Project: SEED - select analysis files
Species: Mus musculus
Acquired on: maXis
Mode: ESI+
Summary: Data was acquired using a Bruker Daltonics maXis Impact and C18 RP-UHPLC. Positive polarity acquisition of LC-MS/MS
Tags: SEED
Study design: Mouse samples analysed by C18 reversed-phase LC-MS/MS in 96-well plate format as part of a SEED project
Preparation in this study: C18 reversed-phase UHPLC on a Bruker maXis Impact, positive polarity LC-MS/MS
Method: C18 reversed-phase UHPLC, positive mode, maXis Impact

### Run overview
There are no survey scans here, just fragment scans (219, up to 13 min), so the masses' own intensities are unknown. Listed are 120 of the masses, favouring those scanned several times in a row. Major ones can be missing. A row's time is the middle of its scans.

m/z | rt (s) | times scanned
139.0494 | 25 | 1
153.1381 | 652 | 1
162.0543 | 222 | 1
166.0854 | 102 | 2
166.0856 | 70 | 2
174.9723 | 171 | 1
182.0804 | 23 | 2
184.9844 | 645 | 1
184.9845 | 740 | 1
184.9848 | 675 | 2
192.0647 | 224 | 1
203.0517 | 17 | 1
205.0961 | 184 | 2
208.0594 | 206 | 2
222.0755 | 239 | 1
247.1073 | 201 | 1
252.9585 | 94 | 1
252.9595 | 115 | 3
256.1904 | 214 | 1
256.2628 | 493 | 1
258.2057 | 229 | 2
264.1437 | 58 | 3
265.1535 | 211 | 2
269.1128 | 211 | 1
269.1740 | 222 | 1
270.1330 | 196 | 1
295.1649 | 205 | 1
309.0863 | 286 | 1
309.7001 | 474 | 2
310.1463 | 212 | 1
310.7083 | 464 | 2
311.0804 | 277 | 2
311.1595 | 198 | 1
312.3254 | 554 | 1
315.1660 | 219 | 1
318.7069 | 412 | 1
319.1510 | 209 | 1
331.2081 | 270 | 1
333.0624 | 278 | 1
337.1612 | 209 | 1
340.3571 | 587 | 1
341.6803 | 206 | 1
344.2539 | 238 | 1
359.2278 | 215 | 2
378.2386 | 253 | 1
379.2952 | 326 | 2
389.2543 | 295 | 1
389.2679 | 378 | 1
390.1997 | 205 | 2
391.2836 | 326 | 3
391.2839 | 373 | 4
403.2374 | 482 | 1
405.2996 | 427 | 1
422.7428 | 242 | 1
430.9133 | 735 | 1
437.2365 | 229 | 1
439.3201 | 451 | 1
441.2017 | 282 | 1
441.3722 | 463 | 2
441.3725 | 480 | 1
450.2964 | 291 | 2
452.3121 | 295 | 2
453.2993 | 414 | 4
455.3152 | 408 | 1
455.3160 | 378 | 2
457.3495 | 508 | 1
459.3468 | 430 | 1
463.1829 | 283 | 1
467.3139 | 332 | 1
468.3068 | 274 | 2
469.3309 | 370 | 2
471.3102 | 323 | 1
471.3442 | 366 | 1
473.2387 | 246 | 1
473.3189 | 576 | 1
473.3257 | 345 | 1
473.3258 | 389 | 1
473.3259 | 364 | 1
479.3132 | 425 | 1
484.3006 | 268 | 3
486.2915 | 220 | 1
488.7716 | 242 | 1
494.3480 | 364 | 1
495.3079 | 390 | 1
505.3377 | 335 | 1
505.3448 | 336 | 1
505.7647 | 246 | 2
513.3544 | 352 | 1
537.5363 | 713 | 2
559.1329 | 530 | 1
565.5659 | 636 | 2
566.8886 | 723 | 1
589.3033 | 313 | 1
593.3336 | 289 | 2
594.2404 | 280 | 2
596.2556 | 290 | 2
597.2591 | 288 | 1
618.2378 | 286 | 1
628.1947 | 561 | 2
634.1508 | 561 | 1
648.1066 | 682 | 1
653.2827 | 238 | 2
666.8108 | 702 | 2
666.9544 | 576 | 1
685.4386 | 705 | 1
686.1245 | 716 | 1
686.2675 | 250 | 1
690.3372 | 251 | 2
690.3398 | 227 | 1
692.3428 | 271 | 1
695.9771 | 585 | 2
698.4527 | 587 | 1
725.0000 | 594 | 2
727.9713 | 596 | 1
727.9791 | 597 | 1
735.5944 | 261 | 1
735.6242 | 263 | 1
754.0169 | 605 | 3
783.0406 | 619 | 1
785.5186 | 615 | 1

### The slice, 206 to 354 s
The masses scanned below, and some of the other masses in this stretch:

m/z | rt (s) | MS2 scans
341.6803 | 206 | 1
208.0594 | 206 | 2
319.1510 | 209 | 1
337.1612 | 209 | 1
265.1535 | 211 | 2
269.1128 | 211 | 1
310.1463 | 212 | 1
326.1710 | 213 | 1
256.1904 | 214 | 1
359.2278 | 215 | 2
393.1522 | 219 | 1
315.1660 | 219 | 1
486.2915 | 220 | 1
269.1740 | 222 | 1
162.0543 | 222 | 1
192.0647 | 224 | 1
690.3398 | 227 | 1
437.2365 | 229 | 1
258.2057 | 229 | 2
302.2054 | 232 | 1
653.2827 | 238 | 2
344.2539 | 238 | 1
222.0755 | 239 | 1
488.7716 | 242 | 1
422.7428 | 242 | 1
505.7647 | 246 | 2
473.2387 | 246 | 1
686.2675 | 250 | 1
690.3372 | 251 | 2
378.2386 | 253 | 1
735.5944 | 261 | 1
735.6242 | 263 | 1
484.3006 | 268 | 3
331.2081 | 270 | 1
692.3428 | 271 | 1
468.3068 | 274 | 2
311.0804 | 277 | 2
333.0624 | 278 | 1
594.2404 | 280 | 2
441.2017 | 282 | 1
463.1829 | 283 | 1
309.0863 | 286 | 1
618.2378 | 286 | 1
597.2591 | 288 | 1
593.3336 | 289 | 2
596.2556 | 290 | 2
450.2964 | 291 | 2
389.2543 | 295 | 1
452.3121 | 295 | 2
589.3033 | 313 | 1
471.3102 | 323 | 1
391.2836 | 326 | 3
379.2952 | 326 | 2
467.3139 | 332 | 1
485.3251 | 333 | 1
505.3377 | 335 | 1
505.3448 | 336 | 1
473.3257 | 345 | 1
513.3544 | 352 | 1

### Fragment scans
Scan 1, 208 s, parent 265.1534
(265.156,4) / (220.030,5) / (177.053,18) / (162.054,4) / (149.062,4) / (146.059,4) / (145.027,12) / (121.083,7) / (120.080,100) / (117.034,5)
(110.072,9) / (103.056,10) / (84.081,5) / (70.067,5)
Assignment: Likely Phenylalanylvaline, CC(C)C(NC(=O)C(N)Cc1ccccc1)C(=O)O or a close isomer (C14H20N2O3, [M+H]+). Confidence 0.79. Class: Carboxylic acids and derivatives.
Structure candidates for C14H20N2O3 [M+H]+, most likely first: Phenylalanylvaline, CC(C)C(NC(=O)C(N)Cc1ccccc1)C(=O)O (0.49); something else (0.51)
Peaks: 84.081 C5H10N+ (C9H11NO3 lost); 120.080 C8H10N+ (C6H11NO3 lost); 145.027 C9H5O2+; 162.054 C9H8NO2+ (C5H13NO lost); 177.053 C10H9O3+ (C4H12N2 lost); 265.156 C14H21N2O3+ precursor

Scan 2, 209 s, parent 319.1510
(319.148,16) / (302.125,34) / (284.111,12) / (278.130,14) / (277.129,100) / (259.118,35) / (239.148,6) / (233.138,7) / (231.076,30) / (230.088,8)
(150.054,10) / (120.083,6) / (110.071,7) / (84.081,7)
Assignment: Candidate ion formulas, none certain: C17H20N4NaO+, score 0.12. Precursor loses NH3 to 302.125. Low-mass fragments fit 84.081 C5H10N+.

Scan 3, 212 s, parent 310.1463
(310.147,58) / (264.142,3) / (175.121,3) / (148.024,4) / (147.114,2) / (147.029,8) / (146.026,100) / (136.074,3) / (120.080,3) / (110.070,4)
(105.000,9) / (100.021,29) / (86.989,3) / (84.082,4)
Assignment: Candidate ion formulas, none certain: C16H24NO3S+, score 0.77. Top candidate: [M+H]+ of C16H23NO3S. Under C16H24NO3S+: assigned ions: 146.026 C5H8NO2S+, 105.000 C3H5O2S+, 100.021 C4H6NS+.

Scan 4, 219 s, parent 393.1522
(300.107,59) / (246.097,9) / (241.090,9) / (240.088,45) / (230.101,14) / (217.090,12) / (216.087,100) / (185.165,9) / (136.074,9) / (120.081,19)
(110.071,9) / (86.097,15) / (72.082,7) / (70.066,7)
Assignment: Tentatively COC(=O)NC(C(=O)OC)C(O)Cc1c(C)nc2n(C)c3nc[nH]c3c(=O)n12 (C16H20N6O6, [M+H]+). Confidence 0.63.
Structure candidates for C16H20N6O6 [M+H]+, most likely first: COC(=O)NC(C(=O)OC)C(O)Cc1c(C)nc2n(C)c3nc[nH]c3c(=O)n12 (0.63); something else (0.37)
Peaks: 72.082 C4H10N+; 86.097 C5H12N+; 110.071 C5H8N3+; 120.081 C8H10N+; 136.074 C8H10NO+; 216.087 C10H10N5O+ (C6H11NO5 lost); 230.101 C10H16NO5+ (C6H5N5O lost); 240.088 C12H10N5O+ (C4H11NO5 lost); 300.107 C14H14N5O3+ (C2H7NO3 lost)

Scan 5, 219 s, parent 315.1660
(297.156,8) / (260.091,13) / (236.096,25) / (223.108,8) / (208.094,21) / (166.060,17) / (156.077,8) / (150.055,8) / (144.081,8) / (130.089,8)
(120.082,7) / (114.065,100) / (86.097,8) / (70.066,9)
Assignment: Candidate ion formulas, none certain: C13H23N4O5+, score 0.20. Low-mass fragments fit 144.081 C10H10N+, 114.065 C4H8N3O+, 86.097 C5H12N+.

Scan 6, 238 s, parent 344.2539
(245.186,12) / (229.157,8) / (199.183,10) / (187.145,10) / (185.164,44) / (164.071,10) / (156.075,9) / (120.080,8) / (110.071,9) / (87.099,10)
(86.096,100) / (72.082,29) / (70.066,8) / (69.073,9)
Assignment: Ion C17H34N3O4+, likely [M+H]+ of C17H33N3O4; structure open. Confidence 0.94. Class: Polypeptides.
Structure candidates for C17H33N3O4 [M+H]+, most likely first: Val-Ile-Ile, CCC(C)C(NC(=O)C(NC(=O)C(N)C(C)C)C(C)CC)C(=O)O (0.06); Val-Ile-Leu, CCC(C)C(NC(=O)C(N)C(C)C)C(=O)NC(CC(C)C)C(=O)O (0.04); Val-Leu-Ile, CCC(C)C(NC(=O)C(CC(C)C)NC(=O)C(N)C(C)C)C(=O)O (0.03); something else (0.87)
Peaks: 70.066 C4H8N+; 72.082 C4H10N+; 86.096 C5H12N+; 110.071 C5H8N3+; 120.080 C8H10N+; 185.164 C10H21N2O+ (C7H13NO3 lost); 187.145 C9H19N2O2+ (C8H15NO2 lost); 229.157 C16H21O+; 245.186 C12H25N2O3+ (C5H9NO lost)

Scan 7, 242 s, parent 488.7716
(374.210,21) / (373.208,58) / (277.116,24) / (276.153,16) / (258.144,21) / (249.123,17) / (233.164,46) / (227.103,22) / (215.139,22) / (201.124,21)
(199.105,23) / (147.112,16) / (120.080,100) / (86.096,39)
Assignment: Low-mass fragments fit 147.112 C6H15N2O2+, 120.080 C8H10N+, 86.096 C5H12N+.

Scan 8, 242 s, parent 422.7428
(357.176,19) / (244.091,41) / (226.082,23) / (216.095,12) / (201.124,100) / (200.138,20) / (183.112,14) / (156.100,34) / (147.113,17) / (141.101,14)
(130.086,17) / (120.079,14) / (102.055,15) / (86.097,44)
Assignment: Low-mass fragments fit 130.086 C6H12NO2+, 102.055 C4H8NO2+.

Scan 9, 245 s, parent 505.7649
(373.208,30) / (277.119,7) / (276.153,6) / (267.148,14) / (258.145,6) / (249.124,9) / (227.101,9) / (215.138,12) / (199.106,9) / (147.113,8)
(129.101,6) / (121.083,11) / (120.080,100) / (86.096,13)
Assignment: Low-mass fragments fit 120.080 C8H10N+, 86.096 C5H12N+.

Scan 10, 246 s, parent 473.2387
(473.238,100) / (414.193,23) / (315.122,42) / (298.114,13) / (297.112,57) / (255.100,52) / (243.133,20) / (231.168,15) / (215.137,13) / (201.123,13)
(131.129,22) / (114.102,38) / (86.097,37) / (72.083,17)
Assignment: Tentative composition C24H33N4O6+. Confidence 0.65.
Peaks: 114.102 C5H12N3+; 131.129 C5H15N4+; 201.123 C9H17N2O3+; 215.137 C10H19N2O3+; 243.133 C11H19N2O4+; 255.100 C16H15O3+; 297.112 C18H17O4+ (C6H16N4O2 lost); 315.122 C18H19O5+ (C6H14N4O lost); 473.238 C24H33N4O6+ precursor

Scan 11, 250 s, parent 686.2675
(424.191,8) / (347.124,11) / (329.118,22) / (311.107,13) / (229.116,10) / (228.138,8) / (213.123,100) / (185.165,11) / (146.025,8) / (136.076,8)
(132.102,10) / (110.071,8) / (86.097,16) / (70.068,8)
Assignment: Low-mass fragments fit 136.076 C8H10NO+, 132.102 C6H14NO2+, 86.097 C5H12N+.

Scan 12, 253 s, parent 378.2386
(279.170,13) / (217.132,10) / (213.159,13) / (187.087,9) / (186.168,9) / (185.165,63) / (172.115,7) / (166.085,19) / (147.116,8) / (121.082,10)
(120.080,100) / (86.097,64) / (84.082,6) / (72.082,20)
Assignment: Ion C20H32N3O4+, likely [M+H]+ of C20H31N3O4; structure open. Confidence 0.98. Class: Polypeptides.
Structure candidates for C20H31N3O4 [M+H]+, most likely first: Val-Leu-Phe, CC(C)CC(NC(=O)C(N)C(C)C)C(=O)NC(Cc1ccccc1)C(=O)O (0.19); Val-Ile-Phe, CCC(C)C(NC(=O)C(N)C(C)C)C(=O)NC(Cc1ccccc1)C(=O)O (0.08); something else (0.73)
Peaks: 86.097 C5H12N+; 120.080 C8H10N+; 147.116 C11H15+; 166.085 C9H12NO2+; 185.165 C10H21N2O+ (C10H11NO3 lost); 187.087 C11H11N2O+ (C9H21NO3 lost); 213.159 C11H21N2O2+ (C9H11NO2 lost); 217.132 C13H17N2O+ (C7H15NO3 lost); 279.170 C15H23N2O3+ (C5H9NO lost)

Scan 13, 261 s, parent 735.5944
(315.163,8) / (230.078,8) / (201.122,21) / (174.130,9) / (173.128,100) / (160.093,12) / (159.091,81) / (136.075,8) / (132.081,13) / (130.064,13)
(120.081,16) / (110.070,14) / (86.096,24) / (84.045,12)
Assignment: Low-mass fragments fit 159.091 C10H11N2+, 132.081 C9H10N+, 130.064 C9H8N+, 120.081 C8H10N+, 86.096 C5H12N+.

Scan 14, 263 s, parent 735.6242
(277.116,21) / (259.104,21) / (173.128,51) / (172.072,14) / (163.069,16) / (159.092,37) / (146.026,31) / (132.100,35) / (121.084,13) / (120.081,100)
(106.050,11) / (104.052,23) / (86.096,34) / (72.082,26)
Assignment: Low-mass fragments fit 120.081 C8H10N+, 106.050 C3H8NO3+, 86.096 C5H12N+.

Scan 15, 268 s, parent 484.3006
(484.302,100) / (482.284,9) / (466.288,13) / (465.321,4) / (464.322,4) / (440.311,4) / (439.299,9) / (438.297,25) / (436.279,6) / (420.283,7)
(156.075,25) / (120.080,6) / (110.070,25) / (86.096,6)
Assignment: Candidate ion formulas, none certain: C24H42N3O7+, score 0.64. Top candidate: [M+H]+ of C24H41N3O7. Under C24H42N3O7+: assigned product ions: 466.288 C24H40N3O6+, 440.311 C23H42N3O5+, 438.297 C23H40N3O5+, 436.279 C23H38N3O5+, 420.283 C23H38N3O4+, 156.075 C6H10N3O2+, 120.080 C8H10N+, 110.070 C5H8N3+, 86.096 C5H12N+. Precursor loses H2O to 466.288, CO2 to 440.311, CH2O2 + H2O to 420.283.

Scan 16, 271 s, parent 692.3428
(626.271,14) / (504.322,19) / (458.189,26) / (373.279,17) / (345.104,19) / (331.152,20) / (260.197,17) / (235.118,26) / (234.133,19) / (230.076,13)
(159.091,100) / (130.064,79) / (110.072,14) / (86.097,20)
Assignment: Low-mass fragments fit 159.091 C10H11N2+, 130.064 C9H8N+, 86.097 C5H12N+.

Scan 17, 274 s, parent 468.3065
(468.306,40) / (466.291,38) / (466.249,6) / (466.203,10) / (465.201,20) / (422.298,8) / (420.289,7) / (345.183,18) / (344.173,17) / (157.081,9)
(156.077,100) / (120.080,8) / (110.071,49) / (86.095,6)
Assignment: Tentative composition C24H42N3O6+. Confidence 0.64.
Peaks: 86.095 C5H12N+; 110.071 C5H8N3+; 120.080 C8H10N+; 156.077 C6H10N3O2+; 422.298 C23H40N3O4+ (CH2O2 lost); 468.306 C24H42N3O6+ precursor

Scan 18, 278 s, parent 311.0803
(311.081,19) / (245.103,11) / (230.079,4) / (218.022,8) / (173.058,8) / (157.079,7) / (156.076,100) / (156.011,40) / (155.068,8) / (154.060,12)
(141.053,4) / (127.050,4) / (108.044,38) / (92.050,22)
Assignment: [M+H]+ of C12H14N4O4S, probably Sulfadimethoxine, COc1cc(NS(=O)(=O)c2ccc(N)cc2)nc(OC)n1. Confidence 0.79. Class: Benzene and substituted derivatives.
Structure candidates for C12H14N4O4S [M+H]+, most likely first: Sulfadimethoxine, COc1cc(NS(=O)(=O)c2ccc(N)cc2)nc(OC)n1 (0.79); sulphamoprine, COc1cc(OC)nc(NS(=O)(=O)c2ccc(N)cc2)n1 (0.09); Sulfadoxine, COc1ncnc(NS(=O)(=O)c2ccc(N)cc2)c1OC (0.05); something else (0.07)
Peaks: 92.050 C6H6N+ (piece *c1ccc(N)cc1); 108.044 C6H6NO+; 154.060 C6H8N3O2+ (piece *Nc1cc(OC)nc(OC)n1); 156.011 C6H6NO2S+ (piece *S(=O)(=O)c1ccc(N)cc1); 156.076 C6H10N3O2+ (piece *Nc1cc(OC)nc(OC)n1); 218.022 C6H8N3O4S+ (piece *S(=O)(=O)Nc1cc(OC)nc(OC)n1); 245.103 C12H13N4O2+ (H2O2S lost); 311.081 C12H15N4O4S+ precursor

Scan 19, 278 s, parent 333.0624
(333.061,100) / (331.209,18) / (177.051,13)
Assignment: Elutes with scan 18, and together they fit one molecule, C12H14N4O4S, as [M+H]+ there and [M+Na]+ here. The ion is then C12H14N4NaO4S+.

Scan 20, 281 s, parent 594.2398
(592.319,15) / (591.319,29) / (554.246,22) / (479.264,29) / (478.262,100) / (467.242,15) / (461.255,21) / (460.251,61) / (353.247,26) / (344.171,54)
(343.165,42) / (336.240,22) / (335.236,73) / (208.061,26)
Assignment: Ion C26H44NO10S2+, likely [M+H]+ of C26H43NO10S2; structure open. Confidence 0.80. Class: Steroids and steroid derivatives. A better scan would help confirm this.
Structure candidates for C26H43NO10S2 [M+H]+, most likely first: CC(CCC(=O)NCCS(=O)(=O)O)C1CCC2C3C(=O)CC4CC(OS(=O)(=O)O)CCC4(C)C3CC(O)C12C (in silico) (0.04); CC(CCC(=O)NCCS(=O)(=O)O)C1CCC2C3C(OS(=O)(=O)O)CC4CC(=O)CCC4(C)C3CC(O)C12C (in silico) (0.03); CC(CCC(=O)NCCS(=O)(=O)O)C1CCC2C3C(O)CC4CC(=O)CCC4(C)C3CC(OS(=O)(=O)O)C12C (in silico) (0.03); something else (0.90)
Peaks: 208.061 C10H10NO4+; 335.236 C24H31O+; 467.242 C25H39O6S+ (CH5NO4S lost)

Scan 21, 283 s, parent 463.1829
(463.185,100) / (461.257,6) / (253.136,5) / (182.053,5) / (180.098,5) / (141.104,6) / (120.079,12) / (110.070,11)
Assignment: [M+Na]+ of C24H28N2O6, probably Diferuloyl putrescine, COc1cc(C=CC(=O)NCCCCNC(=O)C=Cc2ccc(O)c(OC)c2)ccc1O. Confidence 0.89. Class: Cinnamic acids and derivatives. This ion alone may not settle the call.
Peaks: 120.079 C6H11NNa+; 180.098 C8H15NNaO2+; 463.185 C24H28N2NaO6+ precursor

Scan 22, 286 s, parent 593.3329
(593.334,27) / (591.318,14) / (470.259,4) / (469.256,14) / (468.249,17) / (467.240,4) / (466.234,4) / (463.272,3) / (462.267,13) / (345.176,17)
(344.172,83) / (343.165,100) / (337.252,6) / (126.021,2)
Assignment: Ion C33H45N4O6+, likely [M+H]+ of C33H44N4O6; structure open. Confidence 0.87. Class: Tetrapyrroles and derivatives.
Structure candidates for C33H44N4O6 [M+H]+, most likely first: CCC1=C(C)C(=O)NC1CC1=NC(=Cc2[nH]c(CC3NC(=O)C(CC)C3C)c(C)c2CCC(=O)O)C(CCC(=O)O)=C1C (in silico) (0.12); CCC=C(C)C(Cc1[nH]c(C=C2N=C(CC3NC(=O)C(C)=C3CC)C(C)=C2CCC(=O)O)c(CCC(=O)O)c1C)NC=O (0.04); something else (0.84)
Peaks: 337.252 C24H33O+; 343.165 C19H23N2O4+; 344.172 C19H24N2O4+•; 462.267 C32H34N2O+•; 467.240 C28H35O6+ (C5H10N4 lost); 469.256 C28H37O6+ (C5H8N4 lost); 593.334 C33H45N4O6+ precursor

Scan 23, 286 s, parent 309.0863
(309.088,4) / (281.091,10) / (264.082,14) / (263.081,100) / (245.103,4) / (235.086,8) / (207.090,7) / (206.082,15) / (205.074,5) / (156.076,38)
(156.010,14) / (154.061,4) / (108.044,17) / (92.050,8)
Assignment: [M+H]+ of C17H12N2O4, probably Flazin, O=C(O)c1cc2c([nH]c3ccccc32)c(-c2ccc(CO)o2)n1. Confidence 0.78. Class: Harmala alkaloids.
Structure candidates for C17H12N2O4 [M+H]+, most likely first: Flazin, O=C(O)c1cc2c([nH]c3ccccc32)c(-c2ccc(CO)o2)n1 (0.78); something else (0.22)
Peaks: 92.050 C6H6N+; 108.044 C6H6NO+; 205.074 C14H9N2+ (C3H4O4 lost); 206.082 C14H10N2+•; 207.090 C14H11N2+ (C3H2O4 lost); 235.086 C15H11N2O+ (C2H2O3 lost); 263.081 C16H11N2O2+ (CH2O2 lost); 281.091 C16H13N2O3+ (CO lost); 309.088 C17H13N2O4+ precursor

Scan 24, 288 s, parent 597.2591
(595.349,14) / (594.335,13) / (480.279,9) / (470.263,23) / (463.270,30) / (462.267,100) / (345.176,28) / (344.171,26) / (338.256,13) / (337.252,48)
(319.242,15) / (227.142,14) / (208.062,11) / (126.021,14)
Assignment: Tentatively 3-Sulfocholyltaurine, CC(CCC(=O)NCCS(=O)(=O)O)C1CCC2C3C(O)CC4CC(OS(=O)(=O)O)CCC4(C)C3CC(O)C12C or a related isomer (C26H45NO10S2, [M+H]+). Confidence 0.51. Class: Steroids and steroid derivatives. The selected precursor is its M+1 isotope peak.

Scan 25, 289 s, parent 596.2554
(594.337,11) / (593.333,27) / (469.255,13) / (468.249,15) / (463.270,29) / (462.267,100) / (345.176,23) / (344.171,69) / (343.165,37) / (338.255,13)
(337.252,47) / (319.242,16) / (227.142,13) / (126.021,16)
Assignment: Tentatively 3-Sulfocholyltaurine, CC(CCC(=O)NCCS(=O)(=O)O)C1CCC2C3C(O)CC4CC(OS(=O)(=O)O)CCC4(C)C3CC(O)C12C or a related isomer (C26H45NO10S2, [M+H]+). Confidence 0.52. Class: Steroids and steroid derivatives.
Structure candidates for C26H45NO10S2 [M+H]+, most likely first: 3-Sulfocholyltaurine, CC(CCC(=O)NCCS(=O)(=O)O)C1CCC2C3C(O)CC4CC(OS(=O)(=O)O)CCC4(C)C3CC(O)C12C (0.42); CC(CCC(=O)NCCS(=O)(=O)O)C1CCC2C3C(OS(=O)(=O)O)CC4CC(O)CCC4(C)C3CC(O)C12C (0.06); something else (0.52)
Peaks: 126.021 C2H8NO3S+; 227.142 C16H19O+; 468.249 C25H40O6S+•

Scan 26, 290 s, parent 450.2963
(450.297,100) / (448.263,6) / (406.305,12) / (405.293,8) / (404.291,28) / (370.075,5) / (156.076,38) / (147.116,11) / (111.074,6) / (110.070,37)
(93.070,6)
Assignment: Ion C24H40N3O5+, likely [M+H]+ of C24H39N3O5; structure open. Confidence 0.77. Class: Carboxylic acids and derivatives.
Peaks: 93.070 C7H9+; 110.070 C5H8N3+; 147.116 C11H15+; 156.076 C6H10N3O2+; 404.291 C23H38N3O3+ (CH2O2 lost); 406.305 C23H40N3O3+ (CO2 lost); 450.297 C24H40N3O5+ precursor

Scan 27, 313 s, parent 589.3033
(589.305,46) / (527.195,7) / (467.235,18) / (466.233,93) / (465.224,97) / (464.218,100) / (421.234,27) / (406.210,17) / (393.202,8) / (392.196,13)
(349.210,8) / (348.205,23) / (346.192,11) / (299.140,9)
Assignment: Ion C33H41N4O6+, likely [M+H]+ of C33H40N4O6; structure open. Confidence 0.86.
Structure candidates for C33H40N4O6 [M+H]+, most likely first: CC=C1C(=CC2=NC(=Cc3[nH]c(CC4NC(=O)C(CC)=C4C)c(C)c3CCC(=O)O)C(CCC(=O)O)=C2C)NC(=O)C1C (in silico) (0.13); something else (0.87)
Peaks: 348.205 C22H26N3O+; 392.196 C23H26N3O3+ (C10H15NO3 lost); 406.210 C24H28N3O3+ (C9H13NO3 lost); 465.224 C28H33O6+ (C5H8N4 lost); 589.305 C33H41N4O6+ precursor

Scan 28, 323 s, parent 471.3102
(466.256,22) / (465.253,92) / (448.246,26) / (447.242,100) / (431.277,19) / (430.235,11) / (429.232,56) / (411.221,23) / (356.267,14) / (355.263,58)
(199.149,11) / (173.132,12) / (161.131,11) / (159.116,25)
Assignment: Low-mass fragments fit 173.132 C13H17+, 161.131 C12H17+.

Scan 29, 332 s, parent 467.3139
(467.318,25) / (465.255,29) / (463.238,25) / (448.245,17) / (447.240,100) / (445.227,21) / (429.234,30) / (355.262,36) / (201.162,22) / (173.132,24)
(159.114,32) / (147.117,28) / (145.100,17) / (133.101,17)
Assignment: Ion formula C30H43O4+; adduct and structure open. This ion alone may not settle the call.

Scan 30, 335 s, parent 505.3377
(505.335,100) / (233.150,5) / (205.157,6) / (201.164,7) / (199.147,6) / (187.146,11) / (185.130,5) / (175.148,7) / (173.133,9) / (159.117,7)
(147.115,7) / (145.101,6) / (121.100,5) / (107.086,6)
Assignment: Low-mass fragments fit 173.133 C13H17+, 159.117 C12H15+, 145.101 C11H13+, 121.100 C9H13+, 107.086 C8H11+.

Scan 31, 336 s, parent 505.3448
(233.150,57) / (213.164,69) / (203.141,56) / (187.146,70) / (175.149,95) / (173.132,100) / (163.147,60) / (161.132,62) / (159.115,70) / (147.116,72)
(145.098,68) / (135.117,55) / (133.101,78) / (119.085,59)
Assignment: Low-mass fragments fit 173.132 C13H17+, 163.147 C12H19+, 161.132 C12H17+, 147.116 C11H15+, 135.117 C10H15+, 133.101 C10H13+, 119.085 C9H11+.

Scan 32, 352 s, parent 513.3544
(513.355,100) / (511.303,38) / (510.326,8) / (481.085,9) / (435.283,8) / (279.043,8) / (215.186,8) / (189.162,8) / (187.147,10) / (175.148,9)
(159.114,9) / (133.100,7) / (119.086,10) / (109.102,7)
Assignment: Low-mass fragments fit 133.100 C10H13+, 119.086 C9H11+, 109.102 C8H13+.

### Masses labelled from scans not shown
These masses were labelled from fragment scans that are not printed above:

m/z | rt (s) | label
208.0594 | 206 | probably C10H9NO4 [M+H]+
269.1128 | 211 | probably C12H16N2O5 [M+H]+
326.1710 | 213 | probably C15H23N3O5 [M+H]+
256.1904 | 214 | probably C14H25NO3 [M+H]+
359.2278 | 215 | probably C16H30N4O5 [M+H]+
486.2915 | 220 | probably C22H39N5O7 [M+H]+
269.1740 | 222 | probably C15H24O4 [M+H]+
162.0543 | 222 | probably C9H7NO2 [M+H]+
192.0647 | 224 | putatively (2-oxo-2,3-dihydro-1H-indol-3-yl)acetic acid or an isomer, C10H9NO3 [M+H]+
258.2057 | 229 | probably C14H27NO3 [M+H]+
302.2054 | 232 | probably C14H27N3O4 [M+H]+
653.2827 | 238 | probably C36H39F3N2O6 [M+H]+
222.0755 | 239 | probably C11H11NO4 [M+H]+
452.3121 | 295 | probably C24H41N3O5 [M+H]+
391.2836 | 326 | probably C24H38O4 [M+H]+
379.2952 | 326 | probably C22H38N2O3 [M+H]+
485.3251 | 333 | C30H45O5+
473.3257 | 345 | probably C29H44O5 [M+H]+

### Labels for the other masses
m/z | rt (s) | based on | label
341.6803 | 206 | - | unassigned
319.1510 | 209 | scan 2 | unassigned
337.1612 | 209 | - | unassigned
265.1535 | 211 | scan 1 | likely Phenylalanylvaline or an isomer, C14H20N2O3 [M+H]+
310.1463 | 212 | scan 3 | unassigned
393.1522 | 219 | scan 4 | tentatively COC(=O)NC(C(=O)OC)C(O)Cc1c(C)nc2n(C)c3nc[nH]c3c(=O)n12, C16H20N6O6 [M+H]+
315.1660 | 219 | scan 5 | unassigned
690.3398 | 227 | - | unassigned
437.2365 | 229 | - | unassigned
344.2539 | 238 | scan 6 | probably C17H33N3O4 [M+H]+
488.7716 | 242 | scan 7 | unassigned
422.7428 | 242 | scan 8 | unassigned
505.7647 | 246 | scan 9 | unassigned
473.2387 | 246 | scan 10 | tentatively C24H33N4O6+
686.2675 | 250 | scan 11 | unassigned
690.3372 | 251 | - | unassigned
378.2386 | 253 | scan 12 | probably C20H31N3O4 [M+H]+
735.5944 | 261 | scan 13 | unassigned
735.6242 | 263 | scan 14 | unassigned
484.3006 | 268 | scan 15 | unassigned
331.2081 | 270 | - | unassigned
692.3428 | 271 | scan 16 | unassigned
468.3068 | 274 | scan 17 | tentatively C24H42N3O6+
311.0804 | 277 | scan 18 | likely Sulfadimethoxine, C12H14N4O4S [M+H]+, often an added standard
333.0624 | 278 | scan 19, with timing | probably [M+Na]+ of the molecule that gives 311.0804 (likely Sulfadimethoxine), often an added standard
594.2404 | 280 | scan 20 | probably C26H43NO10S2 [M+H]+
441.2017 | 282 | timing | probably [M+H]+ of the molecule that gives 463.1829 (likely Diferuloyl putrescine)
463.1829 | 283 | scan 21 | likely Diferuloyl putrescine, C24H28N2O6 [M+Na]+
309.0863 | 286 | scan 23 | likely Flazin, C17H12N2O4 [M+H]+
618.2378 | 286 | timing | probably [M+Na]+ of the molecule that gives 596.2556 (tentatively 3-Sulfocholyltaurine or an isomer)
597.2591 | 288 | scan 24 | perhaps an isotope peak of C26H46NO10S2+
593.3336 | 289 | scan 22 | probably C33H44N4O6 [M+H]+
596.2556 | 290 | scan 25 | tentatively 3-Sulfocholyltaurine or an isomer, C26H45NO10S2 [M+H]+
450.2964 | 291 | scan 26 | probably C24H39N3O5 [M+H]+
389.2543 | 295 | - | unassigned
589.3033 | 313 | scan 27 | probably C33H40N4O6 [M+H]+
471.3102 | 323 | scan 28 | unassigned
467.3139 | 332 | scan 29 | probably C30H43O4+
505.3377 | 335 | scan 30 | unassigned
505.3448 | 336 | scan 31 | unassigned
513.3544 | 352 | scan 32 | unassigned

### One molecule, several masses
- At 277 s, 2 masses probably come from one molecule, likely Sulfadimethoxine (C12H14N4O4S), often an added standard: 311.0804 [M+H]+ and 333.0624 [M+Na]+.
- At 283 s, 2 masses probably come from one molecule, likely Diferuloyl putrescine (C24H28N2O6): 463.1829 [M+Na]+ and 441.2017 [M+H]+.
- At 290 s, 2 masses probably come from one molecule, tentatively 3-Sulfocholyltaurine or an isomer (C26H45NO10S2): 596.2556 [M+H]+ and 618.2378 [M+Na]+.